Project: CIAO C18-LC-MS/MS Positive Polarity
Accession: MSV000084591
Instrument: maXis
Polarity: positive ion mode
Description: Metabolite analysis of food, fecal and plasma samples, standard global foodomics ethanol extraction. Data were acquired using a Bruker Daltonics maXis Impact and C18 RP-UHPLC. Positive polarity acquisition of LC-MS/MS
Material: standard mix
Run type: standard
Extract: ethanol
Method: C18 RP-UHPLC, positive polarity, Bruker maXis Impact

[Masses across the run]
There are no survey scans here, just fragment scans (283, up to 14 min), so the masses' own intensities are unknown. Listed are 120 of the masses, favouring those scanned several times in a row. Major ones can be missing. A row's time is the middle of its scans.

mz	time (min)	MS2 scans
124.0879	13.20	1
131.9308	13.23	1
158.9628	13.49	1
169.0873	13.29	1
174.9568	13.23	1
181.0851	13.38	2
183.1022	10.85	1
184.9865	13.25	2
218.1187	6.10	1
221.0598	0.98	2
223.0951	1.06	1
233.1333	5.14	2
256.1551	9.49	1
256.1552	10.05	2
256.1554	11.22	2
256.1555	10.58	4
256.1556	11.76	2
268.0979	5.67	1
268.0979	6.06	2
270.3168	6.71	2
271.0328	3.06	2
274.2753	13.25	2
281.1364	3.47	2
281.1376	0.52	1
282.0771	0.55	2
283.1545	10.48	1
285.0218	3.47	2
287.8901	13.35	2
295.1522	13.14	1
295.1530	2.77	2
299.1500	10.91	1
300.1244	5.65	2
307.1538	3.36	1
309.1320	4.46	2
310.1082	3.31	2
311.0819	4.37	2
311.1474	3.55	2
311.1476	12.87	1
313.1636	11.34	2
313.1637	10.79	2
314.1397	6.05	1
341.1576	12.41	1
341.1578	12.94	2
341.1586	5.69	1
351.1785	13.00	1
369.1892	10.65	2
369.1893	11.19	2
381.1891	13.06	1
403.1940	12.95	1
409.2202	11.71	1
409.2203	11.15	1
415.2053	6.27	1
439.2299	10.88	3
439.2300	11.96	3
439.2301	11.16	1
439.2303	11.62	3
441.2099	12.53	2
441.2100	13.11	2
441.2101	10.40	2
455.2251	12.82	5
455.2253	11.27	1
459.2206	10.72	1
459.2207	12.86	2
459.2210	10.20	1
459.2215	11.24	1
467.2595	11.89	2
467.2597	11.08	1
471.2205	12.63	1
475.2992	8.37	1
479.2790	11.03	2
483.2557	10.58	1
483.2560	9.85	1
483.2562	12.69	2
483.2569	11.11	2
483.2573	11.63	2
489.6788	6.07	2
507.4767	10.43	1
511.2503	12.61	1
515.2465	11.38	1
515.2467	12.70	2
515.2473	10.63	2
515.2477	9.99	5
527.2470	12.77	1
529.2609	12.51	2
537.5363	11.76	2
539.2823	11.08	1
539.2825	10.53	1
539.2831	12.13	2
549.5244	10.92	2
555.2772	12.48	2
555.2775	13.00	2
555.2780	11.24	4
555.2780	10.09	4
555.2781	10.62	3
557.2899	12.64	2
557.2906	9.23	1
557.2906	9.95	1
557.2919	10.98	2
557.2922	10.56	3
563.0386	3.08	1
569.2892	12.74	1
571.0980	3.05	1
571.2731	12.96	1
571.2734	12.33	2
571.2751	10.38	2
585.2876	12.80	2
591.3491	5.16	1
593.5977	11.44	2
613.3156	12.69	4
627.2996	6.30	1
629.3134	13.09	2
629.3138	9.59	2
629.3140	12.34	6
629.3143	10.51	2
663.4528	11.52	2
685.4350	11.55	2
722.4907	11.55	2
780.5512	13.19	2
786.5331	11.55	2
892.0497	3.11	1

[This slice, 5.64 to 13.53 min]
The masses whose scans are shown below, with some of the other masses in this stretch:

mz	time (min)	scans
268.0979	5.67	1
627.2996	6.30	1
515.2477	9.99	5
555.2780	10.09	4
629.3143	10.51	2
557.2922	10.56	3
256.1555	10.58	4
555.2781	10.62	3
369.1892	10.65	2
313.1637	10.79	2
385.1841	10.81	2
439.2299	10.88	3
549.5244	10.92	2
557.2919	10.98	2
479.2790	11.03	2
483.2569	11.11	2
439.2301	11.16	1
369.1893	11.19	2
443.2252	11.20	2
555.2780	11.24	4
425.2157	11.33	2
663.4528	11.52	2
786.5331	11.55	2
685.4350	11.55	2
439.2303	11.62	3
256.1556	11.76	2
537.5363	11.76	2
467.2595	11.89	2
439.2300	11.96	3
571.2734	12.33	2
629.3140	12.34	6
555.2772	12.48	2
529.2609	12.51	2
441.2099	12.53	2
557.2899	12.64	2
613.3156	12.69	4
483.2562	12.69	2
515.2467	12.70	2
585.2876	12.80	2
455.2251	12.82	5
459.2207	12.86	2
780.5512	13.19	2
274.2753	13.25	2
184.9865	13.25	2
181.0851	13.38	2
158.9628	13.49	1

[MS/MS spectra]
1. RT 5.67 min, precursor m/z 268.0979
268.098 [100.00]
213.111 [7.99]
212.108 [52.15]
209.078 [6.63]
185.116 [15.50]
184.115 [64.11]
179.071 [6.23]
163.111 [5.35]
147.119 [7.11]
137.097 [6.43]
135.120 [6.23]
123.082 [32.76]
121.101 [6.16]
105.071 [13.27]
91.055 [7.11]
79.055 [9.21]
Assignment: Tentative composition C16H14NO3+. This scan alone may not settle the call.

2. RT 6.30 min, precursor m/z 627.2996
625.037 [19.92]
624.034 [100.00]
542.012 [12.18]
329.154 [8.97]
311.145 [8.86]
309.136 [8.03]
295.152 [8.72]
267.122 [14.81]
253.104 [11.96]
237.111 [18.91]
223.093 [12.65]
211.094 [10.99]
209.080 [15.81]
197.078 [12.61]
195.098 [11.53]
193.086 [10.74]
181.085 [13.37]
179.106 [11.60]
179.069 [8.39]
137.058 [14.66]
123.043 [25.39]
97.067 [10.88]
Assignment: Formula: undetermined. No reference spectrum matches.

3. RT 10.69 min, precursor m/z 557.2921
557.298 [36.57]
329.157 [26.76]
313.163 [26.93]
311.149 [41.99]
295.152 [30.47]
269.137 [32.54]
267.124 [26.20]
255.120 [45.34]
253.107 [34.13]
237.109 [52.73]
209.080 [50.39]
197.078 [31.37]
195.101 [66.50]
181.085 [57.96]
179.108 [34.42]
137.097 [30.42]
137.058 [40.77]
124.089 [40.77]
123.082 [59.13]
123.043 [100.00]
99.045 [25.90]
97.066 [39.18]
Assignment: Fragments with one fitting formula: 99.045 C5H7O2+, 97.066 C6H9O+. Formula: undetermined. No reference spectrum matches.

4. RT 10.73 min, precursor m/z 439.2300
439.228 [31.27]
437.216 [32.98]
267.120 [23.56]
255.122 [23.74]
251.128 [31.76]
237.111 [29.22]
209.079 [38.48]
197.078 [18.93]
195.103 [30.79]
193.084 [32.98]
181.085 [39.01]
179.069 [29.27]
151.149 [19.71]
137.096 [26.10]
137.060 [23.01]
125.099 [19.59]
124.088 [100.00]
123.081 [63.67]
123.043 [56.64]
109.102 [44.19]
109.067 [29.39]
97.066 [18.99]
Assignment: Fragments with one fitting formula: 151.149 C11H19+, 109.102 C8H13+, 97.066 C6H9O+. Formula: undetermined. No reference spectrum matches.

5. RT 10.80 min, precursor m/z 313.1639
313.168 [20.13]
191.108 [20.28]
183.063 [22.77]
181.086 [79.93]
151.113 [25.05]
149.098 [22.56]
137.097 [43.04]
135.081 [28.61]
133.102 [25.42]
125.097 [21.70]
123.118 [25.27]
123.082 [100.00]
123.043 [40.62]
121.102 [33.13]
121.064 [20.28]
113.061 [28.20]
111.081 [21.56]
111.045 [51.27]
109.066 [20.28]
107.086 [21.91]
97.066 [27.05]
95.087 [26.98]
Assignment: Fragments with one fitting formula: 151.113 C10H15O+, 125.097 C8H13O+, 121.102 C9H13+, 113.061 C6H9O2+, 107.086 C8H11+. Formula: undetermined. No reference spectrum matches.

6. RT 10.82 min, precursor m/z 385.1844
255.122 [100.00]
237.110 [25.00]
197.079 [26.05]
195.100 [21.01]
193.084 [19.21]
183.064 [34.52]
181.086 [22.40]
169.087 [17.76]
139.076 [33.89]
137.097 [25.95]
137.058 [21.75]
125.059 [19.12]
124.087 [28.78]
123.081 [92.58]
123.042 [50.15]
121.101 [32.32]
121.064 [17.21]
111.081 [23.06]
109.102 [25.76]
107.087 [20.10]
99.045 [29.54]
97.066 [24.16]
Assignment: Fragments with one fitting formula: 121.101 C9H13+, 111.081 C7H11O+, 109.102 C8H13+, 99.045 C5H7O2+. Formula: undetermined. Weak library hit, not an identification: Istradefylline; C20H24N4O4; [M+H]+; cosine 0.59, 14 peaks.

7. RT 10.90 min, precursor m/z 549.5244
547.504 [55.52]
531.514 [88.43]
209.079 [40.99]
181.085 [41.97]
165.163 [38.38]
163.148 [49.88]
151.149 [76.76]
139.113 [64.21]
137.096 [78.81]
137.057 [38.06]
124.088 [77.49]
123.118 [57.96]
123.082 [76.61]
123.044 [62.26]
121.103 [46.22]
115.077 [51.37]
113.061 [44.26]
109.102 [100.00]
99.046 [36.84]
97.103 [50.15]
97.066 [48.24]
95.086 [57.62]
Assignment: Losses from the precursor: H2O to 531.514. Fragments with one fitting formula: 165.163 C12H21+, 163.148 C12H19+, 151.149 C11H19+, 139.113 C9H15O+, 95.086 C7H11+. Formula: undetermined. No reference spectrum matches.

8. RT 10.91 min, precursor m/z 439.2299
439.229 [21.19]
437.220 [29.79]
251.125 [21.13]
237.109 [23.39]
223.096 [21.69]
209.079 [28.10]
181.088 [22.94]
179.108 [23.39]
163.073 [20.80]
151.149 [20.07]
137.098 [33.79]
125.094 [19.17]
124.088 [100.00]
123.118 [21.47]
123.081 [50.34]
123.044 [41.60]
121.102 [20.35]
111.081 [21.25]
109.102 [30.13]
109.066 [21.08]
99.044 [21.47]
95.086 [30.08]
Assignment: Fragments with one fitting formula: 121.102 C9H13+, 111.081 C7H11O+, 109.102 C8H13+, 109.066 C7H9O+, 95.086 C7H11+. Formula: undetermined. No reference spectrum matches.

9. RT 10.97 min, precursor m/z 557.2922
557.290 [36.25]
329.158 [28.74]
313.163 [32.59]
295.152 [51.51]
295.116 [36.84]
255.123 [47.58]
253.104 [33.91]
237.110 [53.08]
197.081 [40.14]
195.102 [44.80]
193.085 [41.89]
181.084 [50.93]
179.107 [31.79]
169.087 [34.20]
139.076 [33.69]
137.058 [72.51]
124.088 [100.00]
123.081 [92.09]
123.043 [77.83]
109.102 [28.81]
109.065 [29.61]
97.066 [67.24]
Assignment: Fragments with one fitting formula: 139.076 C8H11O2+. Ranked ion formulas (unconfirmed): C26H46NaO11+, score 0.11. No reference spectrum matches.

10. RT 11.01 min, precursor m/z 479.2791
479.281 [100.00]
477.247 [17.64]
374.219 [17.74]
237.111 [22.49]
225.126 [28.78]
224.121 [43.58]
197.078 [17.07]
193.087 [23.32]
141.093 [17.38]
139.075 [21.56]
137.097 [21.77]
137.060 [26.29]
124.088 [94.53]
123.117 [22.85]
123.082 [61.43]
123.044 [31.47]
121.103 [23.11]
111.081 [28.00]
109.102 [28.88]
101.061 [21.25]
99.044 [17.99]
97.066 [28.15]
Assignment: Fragments with one fitting formula: 123.117 C9H15+, 111.081 C7H11O+, 109.102 C8H13+, 97.066 C6H9O+. Formula: undetermined. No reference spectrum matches.

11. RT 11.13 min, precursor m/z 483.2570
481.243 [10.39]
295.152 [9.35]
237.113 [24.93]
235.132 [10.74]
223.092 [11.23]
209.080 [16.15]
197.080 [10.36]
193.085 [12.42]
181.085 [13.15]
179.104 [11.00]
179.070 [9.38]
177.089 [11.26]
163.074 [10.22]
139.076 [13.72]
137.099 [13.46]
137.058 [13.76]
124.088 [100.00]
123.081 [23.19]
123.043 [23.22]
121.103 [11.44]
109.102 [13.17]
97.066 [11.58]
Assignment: Fragments with one fitting formula: 109.102 C8H13+, 97.066 C6H9O+. Formula: undetermined. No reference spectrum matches.

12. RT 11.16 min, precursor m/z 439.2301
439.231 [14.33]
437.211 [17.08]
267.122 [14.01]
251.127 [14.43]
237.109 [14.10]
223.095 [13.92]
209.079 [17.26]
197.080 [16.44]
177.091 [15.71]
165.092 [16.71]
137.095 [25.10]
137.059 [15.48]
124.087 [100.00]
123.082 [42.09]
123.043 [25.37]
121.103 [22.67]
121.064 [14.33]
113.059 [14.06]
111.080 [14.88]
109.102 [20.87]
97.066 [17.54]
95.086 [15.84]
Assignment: Fragments with one fitting formula: 165.092 C10H13O2+, 109.102 C8H13+, 97.066 C6H9O+, 95.086 C7H11+. Formula: undetermined. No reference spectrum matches.

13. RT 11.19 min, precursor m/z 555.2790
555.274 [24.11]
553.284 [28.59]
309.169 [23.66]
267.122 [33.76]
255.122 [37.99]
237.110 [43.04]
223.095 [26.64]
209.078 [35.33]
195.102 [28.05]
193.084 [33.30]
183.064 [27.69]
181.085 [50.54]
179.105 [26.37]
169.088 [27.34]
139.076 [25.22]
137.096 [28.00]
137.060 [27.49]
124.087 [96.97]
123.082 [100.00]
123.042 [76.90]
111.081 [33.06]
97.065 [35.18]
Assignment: Fragments with one fitting formula: 111.081 C7H11O+, 97.065 C6H9O+. Formula: undetermined. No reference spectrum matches.

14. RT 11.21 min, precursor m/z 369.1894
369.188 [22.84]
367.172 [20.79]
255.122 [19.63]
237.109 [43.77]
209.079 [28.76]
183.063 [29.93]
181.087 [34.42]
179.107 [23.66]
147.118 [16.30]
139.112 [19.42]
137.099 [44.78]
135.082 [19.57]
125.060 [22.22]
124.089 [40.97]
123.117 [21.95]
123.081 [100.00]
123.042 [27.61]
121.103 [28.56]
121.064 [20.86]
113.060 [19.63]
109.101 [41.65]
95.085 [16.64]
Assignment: Tentative composition C17H30NaO7+. This ion alone may not settle the call. Confidence 0.67.

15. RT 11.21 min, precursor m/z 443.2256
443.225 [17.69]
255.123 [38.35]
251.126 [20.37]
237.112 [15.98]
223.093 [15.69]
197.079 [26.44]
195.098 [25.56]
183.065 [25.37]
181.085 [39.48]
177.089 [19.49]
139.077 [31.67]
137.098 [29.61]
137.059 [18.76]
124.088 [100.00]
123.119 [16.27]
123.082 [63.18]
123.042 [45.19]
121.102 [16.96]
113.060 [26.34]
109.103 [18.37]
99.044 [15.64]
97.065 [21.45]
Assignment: Tentative composition C20H36NaO9+. This scan alone may not settle the call. Confidence 0.62.

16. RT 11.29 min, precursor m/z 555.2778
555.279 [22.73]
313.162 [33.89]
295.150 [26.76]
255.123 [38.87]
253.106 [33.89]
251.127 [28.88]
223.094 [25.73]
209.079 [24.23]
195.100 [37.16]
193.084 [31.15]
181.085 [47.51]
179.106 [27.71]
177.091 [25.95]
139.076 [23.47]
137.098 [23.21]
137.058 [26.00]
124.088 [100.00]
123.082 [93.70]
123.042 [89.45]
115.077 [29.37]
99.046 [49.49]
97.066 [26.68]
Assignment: Fragments with one fitting formula: 97.066 C6H9O+. Formula: undetermined. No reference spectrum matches.

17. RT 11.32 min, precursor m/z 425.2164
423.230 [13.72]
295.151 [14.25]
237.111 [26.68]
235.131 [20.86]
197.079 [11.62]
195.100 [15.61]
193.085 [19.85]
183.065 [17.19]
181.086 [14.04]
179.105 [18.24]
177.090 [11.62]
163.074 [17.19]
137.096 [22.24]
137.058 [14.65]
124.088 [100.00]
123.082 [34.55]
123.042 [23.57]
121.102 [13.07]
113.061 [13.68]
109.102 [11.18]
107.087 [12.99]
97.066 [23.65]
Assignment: Ion C20H34NaO8+, likely [M+Na]+ of C20H34O8; structure open. This scan alone may not settle the call. Confidence 0.75.

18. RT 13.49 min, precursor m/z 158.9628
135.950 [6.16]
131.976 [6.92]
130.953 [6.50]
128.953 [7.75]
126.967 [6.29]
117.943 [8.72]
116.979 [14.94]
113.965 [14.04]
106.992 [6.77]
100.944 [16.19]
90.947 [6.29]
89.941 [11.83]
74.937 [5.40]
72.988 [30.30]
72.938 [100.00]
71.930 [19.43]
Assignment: Likely salt cluster ion. Confidence 0.80.

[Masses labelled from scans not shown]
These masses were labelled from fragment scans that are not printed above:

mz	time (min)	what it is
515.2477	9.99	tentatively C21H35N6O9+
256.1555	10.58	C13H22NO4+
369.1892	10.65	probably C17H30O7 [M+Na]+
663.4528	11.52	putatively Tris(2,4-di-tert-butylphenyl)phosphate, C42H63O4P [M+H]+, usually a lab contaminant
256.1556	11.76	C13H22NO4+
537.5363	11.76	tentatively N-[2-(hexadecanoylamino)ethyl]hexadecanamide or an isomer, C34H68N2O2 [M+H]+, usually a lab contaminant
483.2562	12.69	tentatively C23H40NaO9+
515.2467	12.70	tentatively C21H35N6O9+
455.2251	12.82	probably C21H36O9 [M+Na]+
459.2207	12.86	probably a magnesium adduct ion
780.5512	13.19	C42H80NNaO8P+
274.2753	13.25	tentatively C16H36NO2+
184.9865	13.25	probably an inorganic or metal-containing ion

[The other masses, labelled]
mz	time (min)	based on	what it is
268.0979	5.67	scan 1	tentatively C16H14NO3+
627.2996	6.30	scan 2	no label
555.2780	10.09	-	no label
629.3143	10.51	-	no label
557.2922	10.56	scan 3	no label
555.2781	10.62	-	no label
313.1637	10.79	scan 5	no label
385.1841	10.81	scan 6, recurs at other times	no label (perhaps background, or a peak's tail)
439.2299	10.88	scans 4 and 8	no label
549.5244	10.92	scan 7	no label
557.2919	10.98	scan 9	no label
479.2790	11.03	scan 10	no label
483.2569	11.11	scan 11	no label
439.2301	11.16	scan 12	no label
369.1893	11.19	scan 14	tentatively C17H30NaO7+
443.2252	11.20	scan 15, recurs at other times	tentatively C20H36NaO9+ (perhaps background, or a peak's tail)
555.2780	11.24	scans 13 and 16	no label
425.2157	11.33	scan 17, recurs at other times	probably C20H34O8 [M+Na]+ (perhaps background, or a peak's tail)
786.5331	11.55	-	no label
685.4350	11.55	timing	probably [M+Na]+ of the molecule that gives 663.4528 (putatively Tris(2,4-di-tert-butylphenyl)phosphate), usually a lab contaminant
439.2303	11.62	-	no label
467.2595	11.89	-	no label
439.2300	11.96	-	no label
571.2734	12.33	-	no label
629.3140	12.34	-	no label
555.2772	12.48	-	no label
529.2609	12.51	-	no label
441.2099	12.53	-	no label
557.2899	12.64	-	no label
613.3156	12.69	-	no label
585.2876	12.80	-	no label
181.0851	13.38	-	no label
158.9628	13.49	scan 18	probably a salt cluster ion

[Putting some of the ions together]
- At 11.52 min, 2 masses probably come from one molecule, putatively Tris(2,4-di-tert-butylphenyl)phosphate (C42H63O4P), usually a lab contaminant: 663.4528 [M+H]+ and 685.4350 [M+Na]+.